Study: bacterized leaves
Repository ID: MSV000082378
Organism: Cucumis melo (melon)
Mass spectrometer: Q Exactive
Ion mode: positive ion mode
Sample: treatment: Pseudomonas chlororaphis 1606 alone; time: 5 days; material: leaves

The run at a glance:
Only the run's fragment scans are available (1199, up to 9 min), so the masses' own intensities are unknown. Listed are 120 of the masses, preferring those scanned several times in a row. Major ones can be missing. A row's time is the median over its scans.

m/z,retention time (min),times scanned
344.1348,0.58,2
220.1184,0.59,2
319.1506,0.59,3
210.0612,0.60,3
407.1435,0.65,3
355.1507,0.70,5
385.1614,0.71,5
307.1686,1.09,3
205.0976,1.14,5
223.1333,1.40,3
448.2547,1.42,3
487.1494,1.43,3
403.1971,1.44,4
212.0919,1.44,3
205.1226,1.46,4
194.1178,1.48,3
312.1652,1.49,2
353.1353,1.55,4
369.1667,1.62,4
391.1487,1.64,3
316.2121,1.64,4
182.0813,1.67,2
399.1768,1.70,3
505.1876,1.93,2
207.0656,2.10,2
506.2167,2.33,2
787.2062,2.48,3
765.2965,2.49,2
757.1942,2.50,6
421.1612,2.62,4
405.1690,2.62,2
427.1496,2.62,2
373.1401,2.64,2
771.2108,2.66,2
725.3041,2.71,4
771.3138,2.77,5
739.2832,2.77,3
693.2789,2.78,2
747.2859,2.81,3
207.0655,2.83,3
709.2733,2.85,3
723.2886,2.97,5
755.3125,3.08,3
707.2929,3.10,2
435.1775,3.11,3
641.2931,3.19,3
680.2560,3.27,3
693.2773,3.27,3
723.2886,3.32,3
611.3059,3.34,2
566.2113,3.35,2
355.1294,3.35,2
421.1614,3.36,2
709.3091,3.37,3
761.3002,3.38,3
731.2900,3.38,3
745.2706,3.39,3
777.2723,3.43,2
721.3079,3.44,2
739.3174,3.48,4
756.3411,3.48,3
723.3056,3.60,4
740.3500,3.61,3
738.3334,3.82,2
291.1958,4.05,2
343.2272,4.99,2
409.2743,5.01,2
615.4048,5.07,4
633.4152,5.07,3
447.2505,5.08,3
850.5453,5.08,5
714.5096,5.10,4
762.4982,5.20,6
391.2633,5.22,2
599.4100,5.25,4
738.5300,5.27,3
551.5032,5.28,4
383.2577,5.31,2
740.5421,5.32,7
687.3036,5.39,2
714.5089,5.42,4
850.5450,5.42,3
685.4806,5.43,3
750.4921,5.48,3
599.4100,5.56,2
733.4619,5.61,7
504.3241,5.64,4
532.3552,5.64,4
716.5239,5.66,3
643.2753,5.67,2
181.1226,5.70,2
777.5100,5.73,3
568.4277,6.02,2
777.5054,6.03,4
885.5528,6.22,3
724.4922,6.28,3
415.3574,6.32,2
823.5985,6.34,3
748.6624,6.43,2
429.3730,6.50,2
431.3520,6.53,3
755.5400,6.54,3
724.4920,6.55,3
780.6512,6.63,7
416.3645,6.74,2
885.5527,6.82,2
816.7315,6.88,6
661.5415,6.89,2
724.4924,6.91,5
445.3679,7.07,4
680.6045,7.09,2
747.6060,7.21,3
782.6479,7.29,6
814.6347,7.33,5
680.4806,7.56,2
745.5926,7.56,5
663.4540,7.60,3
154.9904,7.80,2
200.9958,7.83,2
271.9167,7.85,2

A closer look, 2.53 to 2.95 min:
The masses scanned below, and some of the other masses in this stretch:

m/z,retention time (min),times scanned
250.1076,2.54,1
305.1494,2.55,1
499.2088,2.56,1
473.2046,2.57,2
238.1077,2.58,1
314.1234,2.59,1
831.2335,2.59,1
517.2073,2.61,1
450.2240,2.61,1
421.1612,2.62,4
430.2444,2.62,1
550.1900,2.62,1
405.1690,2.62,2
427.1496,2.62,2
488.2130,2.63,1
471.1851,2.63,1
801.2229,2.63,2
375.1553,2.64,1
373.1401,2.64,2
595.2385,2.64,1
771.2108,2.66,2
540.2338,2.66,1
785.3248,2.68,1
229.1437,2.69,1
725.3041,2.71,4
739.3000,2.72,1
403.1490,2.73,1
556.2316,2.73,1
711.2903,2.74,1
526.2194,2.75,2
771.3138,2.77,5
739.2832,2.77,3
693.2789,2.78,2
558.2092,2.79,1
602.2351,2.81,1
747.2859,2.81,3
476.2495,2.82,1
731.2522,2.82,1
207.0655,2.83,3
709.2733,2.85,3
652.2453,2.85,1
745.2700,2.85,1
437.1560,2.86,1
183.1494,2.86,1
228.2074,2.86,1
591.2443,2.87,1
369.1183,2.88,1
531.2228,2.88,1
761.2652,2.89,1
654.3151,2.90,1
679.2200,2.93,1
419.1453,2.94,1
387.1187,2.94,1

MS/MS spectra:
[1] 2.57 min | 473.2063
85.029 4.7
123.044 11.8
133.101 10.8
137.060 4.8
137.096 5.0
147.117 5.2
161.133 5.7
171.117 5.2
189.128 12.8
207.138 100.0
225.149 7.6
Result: Fragments with one fitting formula: 171.117 C13H15+, 161.133 C12H17+, 147.117 C11H15+, 133.101 C10H13+, 123.044 C7H7O2+.

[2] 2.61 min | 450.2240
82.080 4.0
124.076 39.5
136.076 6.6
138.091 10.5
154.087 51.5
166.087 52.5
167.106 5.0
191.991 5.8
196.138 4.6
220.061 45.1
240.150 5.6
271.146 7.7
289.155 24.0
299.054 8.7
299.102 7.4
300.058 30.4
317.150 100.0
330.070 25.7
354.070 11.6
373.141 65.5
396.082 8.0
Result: Tentative composition C22H32N3O7+.
Assigned peaks: 373.141: C19H21N2O6+; 317.150: C17H21N2O4+; 289.155: C16H21N2O3+; 271.146: C16H19N2O2+; 240.150: C15H18N3+; 220.061: C11H10NO4+; 167.106: C10H15O2+; 166.087: C9H12NO2+; 154.087: C8H12NO2+; 138.091: C8H12NO+; 136.076: C8H10NO+; 124.076: C7H10NO+

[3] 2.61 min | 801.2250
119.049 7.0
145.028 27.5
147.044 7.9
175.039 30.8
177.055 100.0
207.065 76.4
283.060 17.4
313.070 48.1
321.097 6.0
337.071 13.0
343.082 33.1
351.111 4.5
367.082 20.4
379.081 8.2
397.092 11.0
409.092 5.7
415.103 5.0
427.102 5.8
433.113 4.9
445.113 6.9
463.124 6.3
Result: Tentatively 6'''-O-Sinapoylsaponarin, COc1cc(C=CC(=O)OCC2OC(Oc3cc4oc(-c5ccc(O)cc5)cc(=O)c4c(O)c3C3OC(CO)C(O)C(O)C3O)C(O)C(O)C2O)cc(OC)c1O or a related isomer (C38H40O19, [M+H]+).
Structure candidates for C38H40O19 [M+H]+, most likely first: 6'''-O-Sinapoylsaponarin, COc1cc(C=CC(=O)OCC2OC(Oc3cc4oc(-c5ccc(O)cc5)cc(=O)c4c(O)c3C3OC(CO)C(O)C(O)C3O)C(O)C(O)C2O)cc(OC)c1O, p=15%; 2''-O-(6-sinapoylglucosyl)isovitexin, COc1cc(C=CC(=O)OCC2OC(OC3C(c4c(O)cc5oc(-c6ccc(O)cc6)cc(=O)c5c4O)OC(CO)C(O)C3O)C(O)C(O)C2O)cc(OC)c1O, p=9%; other, p=76%
Assigned peaks: 463.124: C22H23O11+; 445.113: C22H21O10+; 433.113: C21H21O10+; 427.102: C22H19O9+; 415.103: C21H19O9+; 409.092: C22H17O8+; 397.092: C21H17O8+; 379.081: C21H15O7+; 367.082: C20H15O7+; 343.082: C18H15O7+; 337.071: C19H13O6+; 321.097: C16H17O7+; 313.070: C17H13O6+; 283.060: C16H11O5+; 207.065: C11H11O4+; 177.055: C10H9O3+; 175.039: C10H7O3+; 147.044: C9H7O2+; 145.028: C9H5O2+; 119.049: C8H7O+

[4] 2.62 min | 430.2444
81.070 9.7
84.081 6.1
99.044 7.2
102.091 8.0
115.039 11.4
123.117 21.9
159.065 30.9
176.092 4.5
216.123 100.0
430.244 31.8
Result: [M+H]+ of C21H35NO8, probably COC(=O)CCC(=O)OCCN1C(C)(C)CC(OC(=O)CCC(=O)OC)CC1(C)C. Likely class: Carboxylic acids and derivatives.
Structure candidates for C21H35NO8 [M+H]+, most likely first: COC(=O)CCC(=O)OCCN1C(C)(C)CC(OC(=O)CCC(=O)OC)CC1(C)C, p=78%; other, p=22%
Assigned peaks: 430.244: precursor; 216.123: C10H18NO4+; 176.092: C7H14NO4+; 159.065: C7H11O4+ from *CCOC(=O)CCC(=O)OC; 123.117: C9H15+; 115.039: C5H7O3+ from *C(=O)CCC(=O)OC; 102.091: C5H12NO+; 99.044: C5H7O2+; 84.081: C5H10N+ tetrahydropyridinium (piperidine type); 81.070: C6H9+

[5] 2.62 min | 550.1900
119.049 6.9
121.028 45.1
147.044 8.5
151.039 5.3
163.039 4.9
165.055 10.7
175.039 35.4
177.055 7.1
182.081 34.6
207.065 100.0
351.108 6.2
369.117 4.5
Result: Likely formula C26H31NO12 ([M+H]+, ion C26H32NO12+).
Assigned peaks: 369.117: C17H21O9+; 351.108: C17H19O8+; 207.065: C11H11O4+; 182.081: C9H12NO3+; 177.055: C10H9O3+; 175.039: C10H7O3+; 165.055: C9H9O3+; 163.039: C9H7O3+; 151.039: C8H7O3+; 147.044: C9H7O2+; 121.028: C7H5O2+; 119.049: C8H7O+

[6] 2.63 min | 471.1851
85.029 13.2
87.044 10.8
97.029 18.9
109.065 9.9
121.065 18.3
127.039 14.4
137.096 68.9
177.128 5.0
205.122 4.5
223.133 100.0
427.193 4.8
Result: Tentative composition C22H31O11+.
Assigned peaks: 223.133: C13H19O3+; 205.122: C13H17O2+; 177.128: C12H17O+; 137.096: C9H13O+; 127.039: C6H7O3+; 121.065: C8H9O+; 109.065: C7H9O+; 97.029: C5H5O2+; 87.044: C4H7O2+; 85.029: C4H5O2+

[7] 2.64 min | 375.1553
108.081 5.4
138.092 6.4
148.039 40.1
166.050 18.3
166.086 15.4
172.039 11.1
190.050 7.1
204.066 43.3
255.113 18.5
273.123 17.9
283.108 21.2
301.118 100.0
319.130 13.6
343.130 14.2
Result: Likely formula C19H22N2O6 ([M+H]+, ion C19H23N2O6+).
Assigned peaks: 343.130: C18H19N2O5+ loss of CH4O; 319.130: C16H19N2O5+ loss of C3H4O; 301.118: C16H17N2O4+ loss of C3H6O2; 283.108: C16H15N2O3+ loss of C3H8O3; 273.123: C15H17N2O3+; 255.113: C15H15N2O2+; 204.066: C11H10NO3+; 190.050: C10H8NO3+; 172.039: C10H6NO2+; 166.086: C9H12NO2+; 166.050: C8H8NO3+; 148.039: C8H6NO2+; 138.092: C8H12NO+; 108.081: C7H10N+

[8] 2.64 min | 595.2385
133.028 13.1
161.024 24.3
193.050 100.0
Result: Tentative composition C29H39O13+.
Assigned peaks: 193.050: C10H9O4+; 161.024: C9H5O3+; 133.028: C8H5O2+

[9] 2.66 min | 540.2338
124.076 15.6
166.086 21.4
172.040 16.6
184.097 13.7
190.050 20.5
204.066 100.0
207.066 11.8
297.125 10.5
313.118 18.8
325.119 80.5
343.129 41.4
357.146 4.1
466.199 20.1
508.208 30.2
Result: Tentative composition C28H34N3O8+.
Assigned peaks: 508.208: C27H30N3O7+ loss of CH4O; 466.199: C25H28N3O6+ loss of C3H6O2; 357.146: C19H21N2O5+; 343.129: C18H19N2O5+; 325.119: C18H17N2O4+; 313.118: C17H17N2O4+; 297.125: C17H17N2O3+; 207.066: C11H11O4+; 204.066: C11H10NO3+; 190.050: C10H8NO3+; 184.097: C9H14NO3+; 172.040: C10H6NO2+; 166.086: C9H12NO2+; 124.076: C7H10NO+

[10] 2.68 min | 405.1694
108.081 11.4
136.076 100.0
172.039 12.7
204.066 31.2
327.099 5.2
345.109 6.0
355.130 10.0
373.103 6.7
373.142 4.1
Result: Fragments with one fitting formula: 136.076 C8H10NO+, 108.081 C7H10N+.

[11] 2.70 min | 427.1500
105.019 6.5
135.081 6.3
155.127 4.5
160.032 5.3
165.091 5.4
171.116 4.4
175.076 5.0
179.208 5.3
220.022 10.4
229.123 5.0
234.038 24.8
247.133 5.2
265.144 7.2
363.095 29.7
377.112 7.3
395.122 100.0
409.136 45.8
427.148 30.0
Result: Candidate ion formulas, none certain: C20H22F3N2O5+, score 0.50; C20H24N2NaO7+, score 0.19. Fragments with one fitting formula: 135.081 C9H11O+, 105.019 C3H5O4+.

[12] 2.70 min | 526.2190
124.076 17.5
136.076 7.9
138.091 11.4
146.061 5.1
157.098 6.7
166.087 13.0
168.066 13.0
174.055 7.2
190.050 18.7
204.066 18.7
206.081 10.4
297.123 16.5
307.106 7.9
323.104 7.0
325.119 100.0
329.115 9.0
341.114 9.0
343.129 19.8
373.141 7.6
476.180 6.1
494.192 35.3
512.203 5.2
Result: Likely formula C27H31N3O8 ([M+H]+, ion C27H32N3O8+).
Assigned peaks: 512.203: C26H30N3O8+ loss of CH2; 494.192: C26H28N3O7+ loss of CH4O; 476.180: C26H26N3O6+; 373.141: C19H21N2O6+; 343.129: C18H19N2O5+; 341.114: C18H17N2O5+; 329.115: C17H17N2O5+; 325.119: C18H17N2O4+; 323.104: C18H15N2O4+; 297.123: C17H17N2O3+; 206.081: C11H12NO3+; 204.066: C11H10NO3+; 190.050: C10H8NO3+; 174.055: C10H8NO2+; 168.066: C8H10NO3+; 166.087: C9H12NO2+; 157.098: C7H13N2O2+; 146.061: C9H8NO+; 138.091: C8H12NO+; 136.076: C8H10NO+; 124.076: C7H10NO+

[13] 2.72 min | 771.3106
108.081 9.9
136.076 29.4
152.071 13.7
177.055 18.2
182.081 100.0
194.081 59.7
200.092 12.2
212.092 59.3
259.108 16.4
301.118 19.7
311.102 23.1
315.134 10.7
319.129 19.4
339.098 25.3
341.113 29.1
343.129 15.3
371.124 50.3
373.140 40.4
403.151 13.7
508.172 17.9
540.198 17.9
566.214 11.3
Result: Fragments with one fitting formula: 152.071 C8H10NO2+, 136.076 C8H10NO+, 108.081 C7H10N+.

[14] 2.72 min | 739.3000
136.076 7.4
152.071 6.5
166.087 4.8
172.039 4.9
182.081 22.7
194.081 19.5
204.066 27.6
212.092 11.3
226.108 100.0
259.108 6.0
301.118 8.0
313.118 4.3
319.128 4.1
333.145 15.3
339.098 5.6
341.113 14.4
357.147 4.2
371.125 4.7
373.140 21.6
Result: Fragments with one fitting formula: 152.071 C8H10NO2+, 136.076 C8H10NO+.

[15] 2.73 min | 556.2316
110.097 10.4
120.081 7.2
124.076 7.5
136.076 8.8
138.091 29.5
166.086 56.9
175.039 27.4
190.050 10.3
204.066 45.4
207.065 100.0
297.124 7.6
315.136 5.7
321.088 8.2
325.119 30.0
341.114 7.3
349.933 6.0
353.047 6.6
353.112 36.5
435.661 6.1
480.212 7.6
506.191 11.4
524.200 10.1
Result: Tentative composition C28H34N3O9+.
Assigned peaks: 506.191: C27H28N3O7+; 480.212: C26H30N3O6+ loss of C2H4O3; 353.112: C19H17N2O5+; 341.114: C18H17N2O5+; 325.119: C18H17N2O4+; 321.088: C18H13N2O4+; 297.124: C17H17N2O3+; 207.065: C11H11O4+; 204.066: C11H10NO3+; 190.050: C10H8NO3+; 175.039: C10H7O3+; 166.086: C9H12NO2+; 138.091: C8H12NO+; 136.076: C8H10NO+; 124.076: C7H10NO+; 120.081: C8H10N+; 110.097: C7H12N+

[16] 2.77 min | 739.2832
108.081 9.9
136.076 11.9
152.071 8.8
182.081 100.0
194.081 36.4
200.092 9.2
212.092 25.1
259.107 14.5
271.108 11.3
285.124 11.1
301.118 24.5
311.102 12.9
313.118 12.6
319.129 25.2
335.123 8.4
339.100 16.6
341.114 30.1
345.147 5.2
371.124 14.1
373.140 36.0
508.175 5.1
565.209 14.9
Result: Fragments with one fitting formula: 136.076 C8H10NO+, 108.081 C7H10N+.

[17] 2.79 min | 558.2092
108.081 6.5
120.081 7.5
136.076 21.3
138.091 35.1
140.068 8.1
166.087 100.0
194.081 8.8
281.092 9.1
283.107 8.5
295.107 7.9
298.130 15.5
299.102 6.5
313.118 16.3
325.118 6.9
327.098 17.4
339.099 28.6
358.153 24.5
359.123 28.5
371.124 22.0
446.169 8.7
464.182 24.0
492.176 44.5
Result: Tentative composition C27H32N3O10+.
Assigned peaks: 492.176: C26H26N3O7+; 464.182: C25H26N3O6+ loss of C2H6O4; 371.124: C19H19N2O6+; 359.123: C18H19N2O6+; 358.153: C19H22N2O5+•; 339.099: C18H15N2O5+; 327.098: C17H15N2O5+; 325.118: C18H17N2O4+; 313.118: C17H17N2O4+; 299.102: C16H15N2O4+; 298.130: C14H20NO6+; 295.107: C17H15N2O3+; 283.107: C16H15N2O3+; 281.092: C16H13N2O3+; 194.081: C10H12NO3+; 166.087: C9H12NO2+; 138.091: C8H12NO+; 136.076: C8H10NO+; 120.081: C8H10N+; 108.081: C7H10N+

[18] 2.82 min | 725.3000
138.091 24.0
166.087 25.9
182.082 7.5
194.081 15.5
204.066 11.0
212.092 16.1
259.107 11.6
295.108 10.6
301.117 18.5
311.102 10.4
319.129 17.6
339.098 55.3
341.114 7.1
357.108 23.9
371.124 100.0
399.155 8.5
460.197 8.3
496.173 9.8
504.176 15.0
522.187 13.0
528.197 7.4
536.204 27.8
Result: Fragments with one fitting formula: 138.091 C8H12NO+.

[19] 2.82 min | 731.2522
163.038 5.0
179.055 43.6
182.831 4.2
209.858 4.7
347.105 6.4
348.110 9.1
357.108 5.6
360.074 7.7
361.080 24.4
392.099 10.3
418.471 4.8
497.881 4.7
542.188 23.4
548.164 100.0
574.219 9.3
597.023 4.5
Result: Candidate ion formulas, none certain: C31H43N2O18+, score 0.11.

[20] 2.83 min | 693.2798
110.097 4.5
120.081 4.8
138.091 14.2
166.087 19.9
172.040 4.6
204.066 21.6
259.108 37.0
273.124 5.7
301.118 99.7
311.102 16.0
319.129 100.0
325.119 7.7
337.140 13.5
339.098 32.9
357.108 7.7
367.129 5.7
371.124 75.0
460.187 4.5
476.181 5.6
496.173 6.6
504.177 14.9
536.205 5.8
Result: Likely formula C35H40N4O11 ([M+H]+, ion C35H41N4O11+).
Assigned peaks: 504.177: C27H26N3O7+; 496.173: C25H26N3O8+; 476.181: C26H26N3O6+; 460.187: C26H26N3O5+; 371.124: C19H19N2O6+; 367.129: C20H19N2O5+; 357.108: C18H17N2O6+; 339.098: C18H15N2O5+; 337.140: C16H21N2O6+; 325.119: C18H17N2O4+; 319.129: C16H19N2O5+; 311.102: C17H15N2O4+; 301.118: C16H17N2O4+; 273.124: C15H17N2O3+; 259.108: C14H15N2O3+; 204.066: C11H10NO3+; 172.040: C10H6NO2+; 166.087: C9H12NO2+; 138.091: C8H12NO+; 120.081: C8H10N+; 110.097: C7H12N+

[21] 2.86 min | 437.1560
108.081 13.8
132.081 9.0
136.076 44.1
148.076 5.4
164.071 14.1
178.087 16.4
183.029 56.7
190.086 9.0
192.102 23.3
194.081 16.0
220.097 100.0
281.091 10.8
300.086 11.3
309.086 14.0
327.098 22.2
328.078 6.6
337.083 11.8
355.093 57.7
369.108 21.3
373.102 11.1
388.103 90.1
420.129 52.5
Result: Tentative composition C20H25N2O9+.
Assigned peaks: 420.129: C20H22NO9+ loss of NH3; 388.103: C19H18NO8+; 373.102: C18H17N2O7+; 369.108: C19H17N2O6+; 355.093: C18H15N2O6+; 337.083: C18H13N2O5+; 327.098: C17H15N2O5+; 309.086: C17H13N2O4+; 300.086: C16H14NO5+; 220.097: C12H14NO3+; 194.081: C10H12NO3+; 192.102: C11H14NO2+; 190.086: C11H12NO2+; 183.029: C8H7O5+; 178.087: C10H12NO2+; 164.071: C9H10NO2+; 148.076: C9H10NO+; 136.076: C8H10NO+; 132.081: C9H10N+; 108.081: C7H10N+

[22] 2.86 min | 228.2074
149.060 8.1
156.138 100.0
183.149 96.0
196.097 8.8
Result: Tentative composition C12H26N3O+. A better scan would help confirm this.
Assigned peaks: 183.149: C10H19N2O+ loss of C2H7N; 156.138: C9H18NO+ loss of C3H8N2

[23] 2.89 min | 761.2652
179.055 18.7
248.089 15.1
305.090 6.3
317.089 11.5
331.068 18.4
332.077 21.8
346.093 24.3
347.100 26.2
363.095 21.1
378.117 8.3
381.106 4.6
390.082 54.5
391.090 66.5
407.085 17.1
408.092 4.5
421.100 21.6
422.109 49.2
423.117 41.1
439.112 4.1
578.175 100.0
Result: Tentative composition C36H42N4NaO13+. Another ion of the same compound would help confirm this.
Assigned peaks: 422.109: C19H20NO10+; 390.082: C18H16NO9+; 346.093: C17H16NO7+; 332.077: C16H14NO7+; 248.089: C11H15NNaO4+; 179.055: C6H11O6+

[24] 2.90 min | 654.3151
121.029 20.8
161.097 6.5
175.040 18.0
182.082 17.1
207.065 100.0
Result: Candidate ion formulas, none certain: C32H48NO13+, score 0.13.

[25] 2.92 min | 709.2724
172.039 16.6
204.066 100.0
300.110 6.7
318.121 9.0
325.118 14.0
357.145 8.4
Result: Tentative composition C35H41N4O12+.
Structure candidates for C35H40N4O12 [M+H]+, most likely first: COC(=O)C1C(=O)c2c([nH]c(Cc3[nH]c(C=O)c(C)c3CCO)c2C)C1c1[nH]c(CC2NC(=O)C(C(O)CO)=C2C(=O)O)c(C)c1CCC(=O)O (in silico), p=12%; other, p=88%
Assigned peaks: 357.145: C19H21N2O5+; 325.118: C18H17N2O4+; 204.066: C11H10NO3+; 172.039: C10H6NO2+

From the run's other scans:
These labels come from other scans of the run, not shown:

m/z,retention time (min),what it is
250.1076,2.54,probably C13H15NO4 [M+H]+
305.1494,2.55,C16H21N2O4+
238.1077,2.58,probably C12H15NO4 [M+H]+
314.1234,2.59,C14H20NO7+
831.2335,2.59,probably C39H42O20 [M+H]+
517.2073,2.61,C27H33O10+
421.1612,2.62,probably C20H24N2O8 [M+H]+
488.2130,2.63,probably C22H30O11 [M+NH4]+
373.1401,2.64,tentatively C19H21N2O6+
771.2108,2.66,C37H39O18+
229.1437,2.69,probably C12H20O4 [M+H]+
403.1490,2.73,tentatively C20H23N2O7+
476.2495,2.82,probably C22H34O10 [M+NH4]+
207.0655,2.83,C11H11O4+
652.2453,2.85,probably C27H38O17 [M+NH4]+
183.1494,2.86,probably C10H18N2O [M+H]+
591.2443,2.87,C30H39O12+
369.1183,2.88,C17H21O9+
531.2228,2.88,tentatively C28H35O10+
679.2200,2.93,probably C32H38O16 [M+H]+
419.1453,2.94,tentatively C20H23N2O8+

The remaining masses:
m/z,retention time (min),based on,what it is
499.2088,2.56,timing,probably [2M+H]+ of the molecule that gives 250.1076 (C13H15NO4)
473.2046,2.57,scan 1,unlabelled
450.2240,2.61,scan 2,tentatively C22H32N3O7+
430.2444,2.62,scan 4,"likely COC(=O)CCC(=O)OCCN1C(C)(C)CC(OC(=O)CCC(=O)OC)CC1(C)C, C21H35NO8 [M+H]+, usually a lab contaminant"
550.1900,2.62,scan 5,probably C26H31NO12 [M+H]+
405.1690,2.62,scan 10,unlabelled
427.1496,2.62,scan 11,unlabelled
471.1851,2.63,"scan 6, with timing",probably [M+H]+ of the molecule that gives 488.2130 (C22H30O11)
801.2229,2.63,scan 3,"tentatively 6'''-O-Sinapoylsaponarin or an isomer, C38H40O19 [M+H]+"
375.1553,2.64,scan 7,probably C19H22N2O6 [M+H]+
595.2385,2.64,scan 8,tentatively C29H39O13+
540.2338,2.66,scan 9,tentatively C28H34N3O8+
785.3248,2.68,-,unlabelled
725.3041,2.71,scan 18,unlabelled
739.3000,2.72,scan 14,unlabelled
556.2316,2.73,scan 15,tentatively C28H34N3O9+
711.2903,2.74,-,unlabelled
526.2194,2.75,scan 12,probably C27H31N3O8 [M+H]+
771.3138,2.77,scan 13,unlabelled
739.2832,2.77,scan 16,unlabelled
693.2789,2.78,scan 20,probably C35H40N4O11 [M+H]+
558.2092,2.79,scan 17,tentatively C27H32N3O10+
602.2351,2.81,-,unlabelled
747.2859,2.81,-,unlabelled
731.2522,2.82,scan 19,unlabelled
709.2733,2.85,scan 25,tentatively C35H41N4O12+
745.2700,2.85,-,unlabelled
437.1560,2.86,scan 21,tentatively C20H25N2O9+
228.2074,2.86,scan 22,tentatively C12H26N3O+
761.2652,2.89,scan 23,tentatively C36H42N4NaO13+
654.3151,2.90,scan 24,unlabelled
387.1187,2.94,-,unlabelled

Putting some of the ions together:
- At 2.54 min, 2 masses probably come from one molecule, C13H15NO4: 250.1076 [M+H]+ and 499.2088 [2M+H]+.
- At 2.63 min, 2 masses probably come from one molecule, C22H30O11: 488.2130 [M+NH4]+ and 471.1851 [M+H]+.